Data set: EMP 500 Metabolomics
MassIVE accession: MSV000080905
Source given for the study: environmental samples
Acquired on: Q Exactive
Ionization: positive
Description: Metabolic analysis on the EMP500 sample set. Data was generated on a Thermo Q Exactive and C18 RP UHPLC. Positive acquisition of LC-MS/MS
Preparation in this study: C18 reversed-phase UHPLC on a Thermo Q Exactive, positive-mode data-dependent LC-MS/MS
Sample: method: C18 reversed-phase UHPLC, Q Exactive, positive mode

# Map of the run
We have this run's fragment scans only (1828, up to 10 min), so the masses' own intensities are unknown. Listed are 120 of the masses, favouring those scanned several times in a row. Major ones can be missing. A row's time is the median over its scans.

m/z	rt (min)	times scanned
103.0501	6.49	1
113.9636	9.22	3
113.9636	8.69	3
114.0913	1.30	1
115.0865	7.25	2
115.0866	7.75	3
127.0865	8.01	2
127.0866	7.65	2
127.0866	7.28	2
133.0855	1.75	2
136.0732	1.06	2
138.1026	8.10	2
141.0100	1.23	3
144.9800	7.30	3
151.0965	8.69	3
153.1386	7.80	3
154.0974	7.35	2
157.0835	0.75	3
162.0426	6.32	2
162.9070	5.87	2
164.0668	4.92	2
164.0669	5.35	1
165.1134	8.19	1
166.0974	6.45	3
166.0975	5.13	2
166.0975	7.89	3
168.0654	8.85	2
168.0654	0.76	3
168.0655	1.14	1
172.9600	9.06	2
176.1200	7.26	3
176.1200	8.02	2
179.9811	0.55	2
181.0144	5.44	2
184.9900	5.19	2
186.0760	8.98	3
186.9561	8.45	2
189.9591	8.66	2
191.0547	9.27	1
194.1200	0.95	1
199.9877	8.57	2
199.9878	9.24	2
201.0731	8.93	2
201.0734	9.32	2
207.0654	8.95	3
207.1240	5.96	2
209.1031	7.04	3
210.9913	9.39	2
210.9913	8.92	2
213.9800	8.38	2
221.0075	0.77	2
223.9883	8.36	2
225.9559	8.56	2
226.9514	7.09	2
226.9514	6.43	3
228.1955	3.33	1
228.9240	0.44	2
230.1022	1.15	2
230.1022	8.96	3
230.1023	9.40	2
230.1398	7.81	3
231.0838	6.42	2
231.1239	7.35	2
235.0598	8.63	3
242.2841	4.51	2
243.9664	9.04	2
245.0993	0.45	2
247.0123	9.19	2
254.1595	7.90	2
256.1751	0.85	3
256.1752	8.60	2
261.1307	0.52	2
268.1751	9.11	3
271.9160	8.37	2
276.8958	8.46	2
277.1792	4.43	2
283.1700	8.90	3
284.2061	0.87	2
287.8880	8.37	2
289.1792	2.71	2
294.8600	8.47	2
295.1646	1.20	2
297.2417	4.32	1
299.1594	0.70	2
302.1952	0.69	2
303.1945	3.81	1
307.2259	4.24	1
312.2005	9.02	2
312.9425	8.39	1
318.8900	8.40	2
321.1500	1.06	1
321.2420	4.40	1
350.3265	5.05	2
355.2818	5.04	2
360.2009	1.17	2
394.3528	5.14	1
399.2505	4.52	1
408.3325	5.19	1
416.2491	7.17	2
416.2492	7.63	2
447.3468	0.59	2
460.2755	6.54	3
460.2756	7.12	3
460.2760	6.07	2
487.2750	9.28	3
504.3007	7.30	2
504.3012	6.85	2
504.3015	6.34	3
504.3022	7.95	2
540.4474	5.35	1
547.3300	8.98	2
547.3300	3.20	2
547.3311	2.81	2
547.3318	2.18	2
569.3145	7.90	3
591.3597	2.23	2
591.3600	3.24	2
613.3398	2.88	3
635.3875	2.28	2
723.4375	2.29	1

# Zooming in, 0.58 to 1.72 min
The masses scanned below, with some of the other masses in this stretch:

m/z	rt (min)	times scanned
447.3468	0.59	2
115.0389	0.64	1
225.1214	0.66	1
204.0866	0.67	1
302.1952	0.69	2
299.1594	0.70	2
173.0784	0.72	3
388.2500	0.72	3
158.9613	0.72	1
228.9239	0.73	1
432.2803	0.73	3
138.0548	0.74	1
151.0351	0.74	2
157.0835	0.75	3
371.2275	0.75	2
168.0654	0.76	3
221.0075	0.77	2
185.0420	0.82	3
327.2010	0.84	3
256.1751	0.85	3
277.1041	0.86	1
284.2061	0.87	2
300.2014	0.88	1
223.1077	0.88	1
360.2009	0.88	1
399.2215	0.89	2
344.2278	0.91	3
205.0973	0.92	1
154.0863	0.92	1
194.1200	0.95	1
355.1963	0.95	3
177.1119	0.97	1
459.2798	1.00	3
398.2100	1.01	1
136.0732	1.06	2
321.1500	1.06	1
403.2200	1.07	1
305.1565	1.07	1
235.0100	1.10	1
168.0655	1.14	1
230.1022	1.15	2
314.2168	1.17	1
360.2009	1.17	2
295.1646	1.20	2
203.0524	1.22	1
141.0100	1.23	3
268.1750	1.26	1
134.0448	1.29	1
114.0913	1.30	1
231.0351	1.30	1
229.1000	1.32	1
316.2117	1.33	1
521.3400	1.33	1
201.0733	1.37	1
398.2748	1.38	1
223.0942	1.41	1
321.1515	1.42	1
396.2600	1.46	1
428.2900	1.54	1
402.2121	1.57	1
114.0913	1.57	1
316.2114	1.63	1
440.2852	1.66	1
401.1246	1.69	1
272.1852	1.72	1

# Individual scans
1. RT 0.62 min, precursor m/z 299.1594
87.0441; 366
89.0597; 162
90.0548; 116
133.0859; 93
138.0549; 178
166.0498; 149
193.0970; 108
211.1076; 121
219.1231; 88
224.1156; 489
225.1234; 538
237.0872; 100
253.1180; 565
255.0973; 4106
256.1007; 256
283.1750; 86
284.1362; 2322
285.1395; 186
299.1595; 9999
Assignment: Likely formula C14H22N2O5 ([M+H]+, ion C14H23N2O5+). Confidence 0.95. Class: Carboxylic acids and derivatives.
Peaks: 87.0441 = C4H7O2+ | 138.0549 = C7H8NO2+ (loss of C7H15NO3) | 224.1156 = C11H16N2O3+• | 225.1234 = C11H17N2O3+ (loss of C3H6O2) | 253.1180 = C12H17N2O4+ (loss of C2H6O) | 255.0973 = C11H15N2O5+ (loss of C3H8) | 284.1362 = C13H20N2O5+• | 299.1595 = precursor

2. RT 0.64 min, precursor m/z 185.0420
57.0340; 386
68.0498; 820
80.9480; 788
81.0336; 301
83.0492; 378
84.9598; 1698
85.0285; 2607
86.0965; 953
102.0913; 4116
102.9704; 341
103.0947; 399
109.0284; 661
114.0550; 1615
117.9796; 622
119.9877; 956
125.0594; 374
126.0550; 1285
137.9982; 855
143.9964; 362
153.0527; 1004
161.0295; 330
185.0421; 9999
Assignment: Low-mass fragments fit 85.0285 C4H5O2+, 83.0492 C5H7O+, 57.0340 C3H5O+.

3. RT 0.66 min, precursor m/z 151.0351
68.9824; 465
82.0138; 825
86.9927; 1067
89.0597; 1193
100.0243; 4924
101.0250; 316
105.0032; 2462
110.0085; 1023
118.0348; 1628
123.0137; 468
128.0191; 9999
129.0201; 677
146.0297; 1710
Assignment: Likely magnesium adduct ion: MgC5H7N2O2+. Confidence 0.79.

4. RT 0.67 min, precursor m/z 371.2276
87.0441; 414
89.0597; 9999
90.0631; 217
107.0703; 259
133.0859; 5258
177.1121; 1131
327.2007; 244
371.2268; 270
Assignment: Ion formula C16H35O9+; adduct and structure open. Confidence 0.99. Class: Organooxygen compounds.
Peaks: 87.0441 = C4H7O2+ | 89.0597 = C4H9O2+ | 177.1121 = C8H17O4+ (loss of C8H18O5) | 371.2268 = precursor

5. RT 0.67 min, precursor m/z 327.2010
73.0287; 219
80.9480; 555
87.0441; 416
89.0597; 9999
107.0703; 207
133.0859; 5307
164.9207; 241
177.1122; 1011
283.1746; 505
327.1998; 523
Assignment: Ion formula C14H31O8+; adduct and structure open. Confidence 1.00. Class: Organooxygen compounds. May be an in-source fragment.
Peaks: 87.0441 = C4H7O2+ | 89.0597 = C4H9O2+ | 177.1122 = C8H17O4+ (loss of C6H14O4) | 283.1746 = C12H27O7+ (loss of C2H4O) | 327.1998 = precursor

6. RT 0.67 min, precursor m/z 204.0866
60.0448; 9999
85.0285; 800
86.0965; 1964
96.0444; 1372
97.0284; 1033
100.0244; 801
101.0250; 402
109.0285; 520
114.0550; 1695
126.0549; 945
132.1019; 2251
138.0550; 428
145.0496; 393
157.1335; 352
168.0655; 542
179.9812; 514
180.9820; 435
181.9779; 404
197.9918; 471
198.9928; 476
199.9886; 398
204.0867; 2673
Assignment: Ion formula C8H14NO5+; adduct and structure open. Confidence 0.99.
Peaks: 60.0448 = C2H6NO+ (loss of C6H8O4) | 85.0285 = C4H5O2+ (loss of C4H9NO3) | 86.0965 = C5H12N+ (loss of C3H2O5) | 96.0444 = C5H6NO+ (loss of C3H8O4) | 97.0284 = C5H5O2+ (loss of C3H9NO3) | 109.0285 = C6H5O2+ | 114.0550 = C5H8NO2+ (loss of C3H6O3) | 126.0549 = C6H8NO2+ (loss of C2H6O3) | 132.1019 = C6H14NO2+ (loss of C2O3) | 138.0550 = C7H8NO2+ | 168.0655 = C8H10NO3+ (loss of 2 H2O) | 204.0867 = precursor

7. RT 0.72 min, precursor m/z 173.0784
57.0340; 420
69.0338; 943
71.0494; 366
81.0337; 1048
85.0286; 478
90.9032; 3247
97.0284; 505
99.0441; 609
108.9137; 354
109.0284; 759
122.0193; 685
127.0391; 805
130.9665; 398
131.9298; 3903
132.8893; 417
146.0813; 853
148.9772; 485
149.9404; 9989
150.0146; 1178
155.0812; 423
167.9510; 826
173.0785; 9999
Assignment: Tentative composition C6H14NaO4+. Some main peaks are unassigned, so the spectrum may be mixed.

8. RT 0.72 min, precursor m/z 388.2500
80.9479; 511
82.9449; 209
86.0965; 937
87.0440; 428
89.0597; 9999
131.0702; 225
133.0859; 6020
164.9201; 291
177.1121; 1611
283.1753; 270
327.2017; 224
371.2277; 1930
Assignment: Low-mass fragments fit 89.0597 C4H9O2+, 86.0965 C5H12N+. Possible markers: 89.0597 (polyethylene glycol unit). Candidate ion formulas, none certain: C20H38NO4S+ 0.11.

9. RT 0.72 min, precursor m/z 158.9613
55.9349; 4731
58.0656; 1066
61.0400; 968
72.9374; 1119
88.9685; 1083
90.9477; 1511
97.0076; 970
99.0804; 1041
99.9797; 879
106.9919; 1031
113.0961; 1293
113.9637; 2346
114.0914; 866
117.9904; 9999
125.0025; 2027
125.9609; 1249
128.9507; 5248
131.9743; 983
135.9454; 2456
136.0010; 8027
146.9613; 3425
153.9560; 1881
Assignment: Likely salt cluster ion. Confidence 0.80.

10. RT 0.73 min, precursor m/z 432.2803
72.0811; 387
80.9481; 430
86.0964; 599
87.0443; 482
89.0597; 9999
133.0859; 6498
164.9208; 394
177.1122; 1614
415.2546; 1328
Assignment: [M+NH4]+ of C18H38O10, probably Nonaethylene glycol, OCCOCCOCCOCCOCCOCCOCCOCCOCCO. Confidence 0.87. Class: Organooxygen compounds.
Peaks: 87.0443 = C4H7O2+ | 89.0597 = C4H9O2+ | 177.1122 = C8H17O4+ | 415.2546 = C18H39O10+ (loss of NH3)
Possible structures for C18H38O10 [M+NH4]+ (probability): 87% Nonaethylene glycol, OCCOCCOCCOCCOCCOCCOCCOCCOCCO | 13% none of these

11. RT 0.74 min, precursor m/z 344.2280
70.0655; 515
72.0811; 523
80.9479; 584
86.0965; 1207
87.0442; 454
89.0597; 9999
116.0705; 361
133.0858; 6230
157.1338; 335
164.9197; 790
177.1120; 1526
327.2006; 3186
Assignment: Best structure, with high confidence: heptaethylene glycol, OCCOCCOCCOCCOCCOCCOCCO (C14H30O8, [M+NH4]+). Confidence 0.94. Class: Organooxygen compounds.
Peaks: 87.0442 = C4H7O2+ | 89.0597 = C4H9O2+ | 177.1120 = C8H17O4+ | 327.2006 = C14H31O8+ (loss of NH3)
Possible structures for C14H30O8 [M+NH4]+ (probability): 94% heptaethylene glycol, OCCOCCOCCOCCOCCOCCOCCO | 6% none of these

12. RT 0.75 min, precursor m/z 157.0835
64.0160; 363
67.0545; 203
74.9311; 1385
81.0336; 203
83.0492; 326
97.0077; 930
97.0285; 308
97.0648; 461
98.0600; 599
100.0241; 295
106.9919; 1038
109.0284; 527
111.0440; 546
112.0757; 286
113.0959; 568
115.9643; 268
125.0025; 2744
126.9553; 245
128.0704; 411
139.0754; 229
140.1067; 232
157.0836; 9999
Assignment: Tentative composition C6H14NaO3+.

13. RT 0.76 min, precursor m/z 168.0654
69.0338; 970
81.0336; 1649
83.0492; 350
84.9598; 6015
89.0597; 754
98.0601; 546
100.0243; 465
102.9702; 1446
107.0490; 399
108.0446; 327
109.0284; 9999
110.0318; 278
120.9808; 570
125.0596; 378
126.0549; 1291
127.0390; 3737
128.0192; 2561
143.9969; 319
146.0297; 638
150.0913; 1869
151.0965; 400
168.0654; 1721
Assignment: Ion formula C8H10NO3+; adduct and structure open. Confidence 0.98.
Peaks: 69.0338 = C4H5O+ (loss of C4H5NO2) | 81.0336 = C5H5O+ (loss of C3H5NO2) | 98.0601 = C5H8NO+ (loss of C3H2O2) | 109.0284 = C6H5O2+ (loss of C2H5NO) | 126.0549 = C6H8NO2+ (loss of C2H2O) | 127.0390 = C6H7O3+ (loss of C2H3N) | 168.0654 = precursor

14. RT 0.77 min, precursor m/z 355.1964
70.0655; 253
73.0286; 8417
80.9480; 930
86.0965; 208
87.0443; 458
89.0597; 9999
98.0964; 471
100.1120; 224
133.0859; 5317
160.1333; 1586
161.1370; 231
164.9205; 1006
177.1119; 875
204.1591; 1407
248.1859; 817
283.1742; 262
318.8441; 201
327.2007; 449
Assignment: Likely formula C15H30O9 ([M+H]+, ion C15H31O9+). Confidence 0.95. Class: Carboxylic acids and derivatives.
Peaks: 73.0286 = C3H5O2+ | 87.0443 = C4H7O2+ | 89.0597 = C4H9O2+ | 177.1119 = C8H17O4+ (loss of C7H14O5) | 327.2007 = C14H31O8+ (loss of CO)
Possible structures for C15H30O9 [M+H]+ (probability): 22% O=COCCOCCOCCOCCOCCOCCOCCO (in silico) | 78% none of these

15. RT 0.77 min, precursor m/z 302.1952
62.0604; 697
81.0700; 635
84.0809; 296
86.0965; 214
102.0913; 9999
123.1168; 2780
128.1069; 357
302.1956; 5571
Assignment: [M+H]+ of C15H27NO5; best candidate, uncertain: CC1(C)CC(OC(=O)CCC(=O)O)CC(C)(C)N1CCO. Confidence 0.66.
Peaks: 62.0604 = C2H8NO+ | 81.0700 = C6H9+ | 102.0913 = C5H12NO+ | 123.1168 = C9H15+ (loss of C6H13NO5) | 302.1956 = precursor
Possible structures for C15H27NO5 [M+H]+ (probability): 66% CC1(C)CC(OC(=O)CCC(=O)O)CC(C)(C)N1CCO | 5% CC1(C)CC(O)CC(C)(C)N1CCOC(=O)CCC(=O)O | 4% CCON1C(C)(C)CC(OC(=O)CCC(=O)O)CC1(C)C | 3% CC(O)N1C(C)(C)CC(OC(=O)CCC(=O)O)CC1(C)C | 22% none of these

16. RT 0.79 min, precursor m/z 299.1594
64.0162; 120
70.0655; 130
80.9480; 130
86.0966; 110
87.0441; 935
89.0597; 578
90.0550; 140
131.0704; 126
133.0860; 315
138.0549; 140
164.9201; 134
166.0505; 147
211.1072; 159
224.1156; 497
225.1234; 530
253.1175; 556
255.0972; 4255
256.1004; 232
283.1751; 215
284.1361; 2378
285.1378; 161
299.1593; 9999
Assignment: Likely formula C14H22N2O5 ([M+H]+, ion C14H23N2O5+). Confidence 0.87. Class: Carboxylic acids and derivatives. A better scan would help confirm this.
Peaks: 87.0441 = C4H7O2+ | 89.0597 = C4H9O2+ | 224.1156 = C11H16N2O3+• | 225.1234 = C11H17N2O3+ (loss of C3H6O2) | 253.1175 = C12H17N2O4+ (loss of C2H6O) | 255.0972 = C11H15N2O5+ (loss of C3H8) | 284.1361 = C13H20N2O5+• | 299.1593 = precursor

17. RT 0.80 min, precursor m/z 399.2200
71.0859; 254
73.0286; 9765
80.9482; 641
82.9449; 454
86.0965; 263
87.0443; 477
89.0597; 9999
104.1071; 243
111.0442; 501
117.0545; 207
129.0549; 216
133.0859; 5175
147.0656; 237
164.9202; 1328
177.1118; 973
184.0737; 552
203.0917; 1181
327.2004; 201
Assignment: Likely formula C17H34O10 ([M+H]+, ion C17H35O10+). Confidence 0.92.
Peaks: 73.0286 = C3H5O2+ | 87.0443 = C4H7O2+ | 89.0597 = C4H9O2+ | 111.0442 = C6H7O2+ | 177.1118 = C8H17O4+ | 203.0917 = C9H15O5+
Possible structures for C17H34O10 [M+H]+ (probability): 17% O=COCCOCCOCCOCCOCCOCCOCCOCCO (in silico) | 15% O=C(O)CCOCCOCCOCCOCCOCCOCCOCCO | 68% none of these

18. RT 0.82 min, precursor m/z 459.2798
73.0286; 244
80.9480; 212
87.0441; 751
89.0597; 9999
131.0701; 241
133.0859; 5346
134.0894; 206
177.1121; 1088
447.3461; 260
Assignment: [M+H]+ of C20H42O11; best candidate, uncertain: decaethylene glycol, OCCOCCOCCOCCOCCOCCOCCOCCOCCOCCO. Confidence 0.67. Class: Organooxygen compounds.
Peaks: 87.0441 = C4H7O2+ | 89.0597 = C4H9O2+ | 177.1121 = C8H17O4+
Possible structures for C20H42O11 [M+H]+ (probability): 67% decaethylene glycol, OCCOCCOCCOCCOCCOCCOCCOCCOCCOCCO | 33% none of these

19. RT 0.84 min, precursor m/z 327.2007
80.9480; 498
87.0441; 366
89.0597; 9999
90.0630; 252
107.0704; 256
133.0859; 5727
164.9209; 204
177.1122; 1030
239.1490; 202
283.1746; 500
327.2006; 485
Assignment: [M+H]+ of C14H30O8, probably heptaethylene glycol, OCCOCCOCCOCCOCCOCCOCCO. Confidence 0.73. Class: Organooxygen compounds.
Peaks: 89.0597 = C4H9O2+ | 177.1122 = C8H17O4+ (loss of C6H14O4) | 283.1746 = C12H27O7+ (loss of C2H4O) | 327.2006 = precursor
Possible structures for C14H30O8 [M+H]+ (probability): 73% heptaethylene glycol, OCCOCCOCCOCCOCCOCCOCCO | 27% none of these

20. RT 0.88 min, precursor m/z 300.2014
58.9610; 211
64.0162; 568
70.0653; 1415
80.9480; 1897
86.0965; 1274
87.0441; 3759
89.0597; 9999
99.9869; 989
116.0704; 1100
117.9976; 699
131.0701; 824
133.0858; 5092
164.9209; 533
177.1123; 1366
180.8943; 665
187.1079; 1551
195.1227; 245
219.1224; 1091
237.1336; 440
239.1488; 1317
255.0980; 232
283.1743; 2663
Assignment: [M+NH4]+ of C12H26O7, probably Hexaethylene glycol, OCCOCCOCCOCCOCCOCCO. Confidence 0.77. Class: Organooxygen compounds.
Peaks: 87.0441 = C4H7O2+ | 89.0597 = C4H9O2+ | 131.0701 = C6H11O3+ | 219.1224 = C10H19O5+ | 237.1336 = C10H21O6+ | 239.1488 = C10H23O6+ (loss of C2H7NO) | 283.1743 = C12H27O7+ (loss of NH3)
Possible structures for C12H26O7 [M+NH4]+ (probability): 77% Hexaethylene glycol, OCCOCCOCCOCCOCCOCCO | 23% none of these

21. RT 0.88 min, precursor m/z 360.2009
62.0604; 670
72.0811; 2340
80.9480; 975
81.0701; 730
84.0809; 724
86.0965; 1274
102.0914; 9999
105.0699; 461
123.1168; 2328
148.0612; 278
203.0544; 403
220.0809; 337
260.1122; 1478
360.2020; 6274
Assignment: Likely formula C17H29NO7 ([M+H]+, ion C17H30NO7+). A better scan would help confirm this. Confidence 0.82.
Peaks: 62.0604 = C2H8NO+ | 72.0811 = C4H10N+ | 81.0701 = C6H9+ | 84.0809 = C5H10N+ | 86.0965 = C5H12N+ | 102.0914 = C5H12NO+ | 105.0699 = C8H9+ | 123.1168 = C9H15+ | 203.0544 = C8H11O6+ (loss of C9H19NO) | 260.1122 = C11H18NO6+ (loss of C6H12O) | 360.2020 = precursor
Possible structures for C17H29NO7 [M+H]+ (probability): 11% CC1(C)CC(OC(=O)CC(CC(=O)O)C(=O)O)CC(C)(C)N1CCO (in silico) | 89% none of these

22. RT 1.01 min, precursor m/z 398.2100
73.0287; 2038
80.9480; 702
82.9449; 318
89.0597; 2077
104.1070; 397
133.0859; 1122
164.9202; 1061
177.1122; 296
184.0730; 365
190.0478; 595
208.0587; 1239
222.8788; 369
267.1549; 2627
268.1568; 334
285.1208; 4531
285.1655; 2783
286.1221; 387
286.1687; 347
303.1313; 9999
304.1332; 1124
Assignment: Low-mass fragments fit 89.0597 C4H9O2+, 73.0287 C3H5O2+. Possible markers: 89.0597 (polyethylene glycol unit).

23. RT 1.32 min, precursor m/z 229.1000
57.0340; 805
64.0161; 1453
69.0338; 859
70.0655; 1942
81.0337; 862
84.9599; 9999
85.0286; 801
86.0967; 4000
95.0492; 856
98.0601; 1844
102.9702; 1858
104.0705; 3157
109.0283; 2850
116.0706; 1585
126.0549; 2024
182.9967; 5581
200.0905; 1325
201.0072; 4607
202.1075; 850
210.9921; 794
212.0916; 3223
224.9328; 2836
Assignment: Low-mass fragments fit 126.0549 C6H8NO2+, 116.0706 C5H10NO2+, 109.0283 C6H5O2+, 104.0705 C4H10NO2+, 98.0601 C5H8NO+, 95.0492 C6H7O+, 86.0967 C5H12N+, 85.0286 C4H5O2+, 81.0337 C5H5O+, 70.0655 C4H8N+, 69.0338 C4H5O+, 57.0340 C3H5O+. Possible markers: 86.0967 (leucine or isoleucine immonium), 70.0655 (proline immonium).

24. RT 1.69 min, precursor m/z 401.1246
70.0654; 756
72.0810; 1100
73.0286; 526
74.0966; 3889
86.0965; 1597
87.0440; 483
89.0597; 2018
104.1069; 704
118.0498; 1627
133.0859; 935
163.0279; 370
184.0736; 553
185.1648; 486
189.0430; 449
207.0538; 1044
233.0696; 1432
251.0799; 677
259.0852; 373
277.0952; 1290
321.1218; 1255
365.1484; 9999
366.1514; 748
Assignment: Losses from the precursor: HCl to 365.1484. Low-mass fragments fit 118.0498 C4H8NO3+, 104.1069 C5H14NO+, 89.0597 C4H9O2+, 86.0965 C5H12N+, 74.0966 C4H12N+, 73.0286 C3H5O2+, 72.0810 C4H10N+, 70.0654 C4H8N+. Possible markers: 89.0597 (polyethylene glycol unit).

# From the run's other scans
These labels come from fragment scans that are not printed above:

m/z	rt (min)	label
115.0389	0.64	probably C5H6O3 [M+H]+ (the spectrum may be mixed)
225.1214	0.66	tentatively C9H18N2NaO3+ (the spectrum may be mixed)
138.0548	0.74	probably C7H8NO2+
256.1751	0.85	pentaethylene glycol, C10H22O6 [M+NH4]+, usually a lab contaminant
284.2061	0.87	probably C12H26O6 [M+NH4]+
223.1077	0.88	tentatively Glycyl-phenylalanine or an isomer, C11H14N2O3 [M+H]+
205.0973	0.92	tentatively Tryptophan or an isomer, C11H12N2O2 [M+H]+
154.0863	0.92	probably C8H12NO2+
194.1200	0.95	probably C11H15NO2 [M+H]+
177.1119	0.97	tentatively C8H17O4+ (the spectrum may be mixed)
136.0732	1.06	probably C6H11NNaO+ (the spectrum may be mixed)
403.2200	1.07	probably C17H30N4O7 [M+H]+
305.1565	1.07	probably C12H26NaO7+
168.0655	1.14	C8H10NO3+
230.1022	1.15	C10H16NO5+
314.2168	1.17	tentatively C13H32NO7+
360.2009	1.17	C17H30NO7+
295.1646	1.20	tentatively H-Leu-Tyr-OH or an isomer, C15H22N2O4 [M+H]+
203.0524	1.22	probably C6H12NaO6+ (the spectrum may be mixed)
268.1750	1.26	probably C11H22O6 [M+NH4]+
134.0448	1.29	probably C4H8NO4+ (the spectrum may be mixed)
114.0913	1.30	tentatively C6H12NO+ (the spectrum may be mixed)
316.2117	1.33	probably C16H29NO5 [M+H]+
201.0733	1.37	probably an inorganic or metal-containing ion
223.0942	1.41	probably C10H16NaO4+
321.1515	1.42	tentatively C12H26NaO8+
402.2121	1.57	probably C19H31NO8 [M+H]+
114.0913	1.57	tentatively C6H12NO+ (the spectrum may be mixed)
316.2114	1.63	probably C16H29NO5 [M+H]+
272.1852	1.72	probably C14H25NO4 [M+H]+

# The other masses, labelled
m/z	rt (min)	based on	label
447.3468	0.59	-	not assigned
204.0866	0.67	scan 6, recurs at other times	C8H14NO5+ (perhaps background, or a peak's tail)
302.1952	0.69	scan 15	tentatively CC1(C)CC(OC(=O)CCC(=O)O)CC(C)(C)N1CCO, C15H27NO5 [M+H]+, usually a lab contaminant
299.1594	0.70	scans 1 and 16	probably C14H22N2O5 [M+H]+
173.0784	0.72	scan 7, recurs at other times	tentatively C6H14NaO4+ (the spectrum may be mixed) (perhaps background, or a peak's tail)
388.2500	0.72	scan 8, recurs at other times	not assigned (perhaps background, or a peak's tail)
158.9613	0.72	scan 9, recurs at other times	probably a salt cluster ion (perhaps background, or a peak's tail)
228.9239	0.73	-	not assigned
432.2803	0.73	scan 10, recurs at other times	likely Nonaethylene glycol, C18H38O10 [M+NH4]+, usually a lab contaminant (perhaps background, or a peak's tail)
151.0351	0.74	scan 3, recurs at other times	probably a magnesium adduct ion (perhaps background, or a peak's tail)
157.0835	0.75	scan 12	tentatively C6H14NaO3+
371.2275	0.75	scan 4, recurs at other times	C16H35O9+ (perhaps background, or a peak's tail)
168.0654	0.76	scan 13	C8H10NO3+
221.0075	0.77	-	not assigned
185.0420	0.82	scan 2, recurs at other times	not assigned (perhaps background, or a peak's tail)
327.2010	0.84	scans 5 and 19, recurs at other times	likely heptaethylene glycol, C14H30O8 [M+H]+, usually a lab contaminant (perhaps background, or a peak's tail)
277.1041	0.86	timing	probably [M+K]+ of the molecule that gives 256.1751 (pentaethylene glycol), usually a lab contaminant
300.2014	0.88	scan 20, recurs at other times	likely Hexaethylene glycol, C12H26O7 [M+NH4]+, usually a lab contaminant (perhaps background, or a peak's tail)
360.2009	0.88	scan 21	probably C17H29NO7 [M+H]+
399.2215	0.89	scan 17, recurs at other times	probably C17H34O10 [M+H]+ (perhaps background, or a peak's tail)
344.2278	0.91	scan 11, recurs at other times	heptaethylene glycol, C14H30O8 [M+NH4]+, usually a lab contaminant (perhaps background, or a peak's tail)
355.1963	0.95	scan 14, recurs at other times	probably C15H30O9 [M+H]+ (perhaps background, or a peak's tail)
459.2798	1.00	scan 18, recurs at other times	tentatively decaethylene glycol, C20H42O11 [M+H]+, usually a lab contaminant (perhaps background, or a peak's tail)
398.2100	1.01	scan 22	not assigned
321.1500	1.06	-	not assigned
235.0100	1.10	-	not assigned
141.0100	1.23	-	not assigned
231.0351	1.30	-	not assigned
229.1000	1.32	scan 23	not assigned
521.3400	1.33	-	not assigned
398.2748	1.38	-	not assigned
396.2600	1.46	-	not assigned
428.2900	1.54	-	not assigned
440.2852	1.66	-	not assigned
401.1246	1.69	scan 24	not assigned

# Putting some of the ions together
- At 0.85 min, 2 masses probably come from one molecule, pentaethylene glycol (C10H22O6), usually a lab contaminant: 256.1751 [M+NH4]+ and 277.1041 [M+K]+.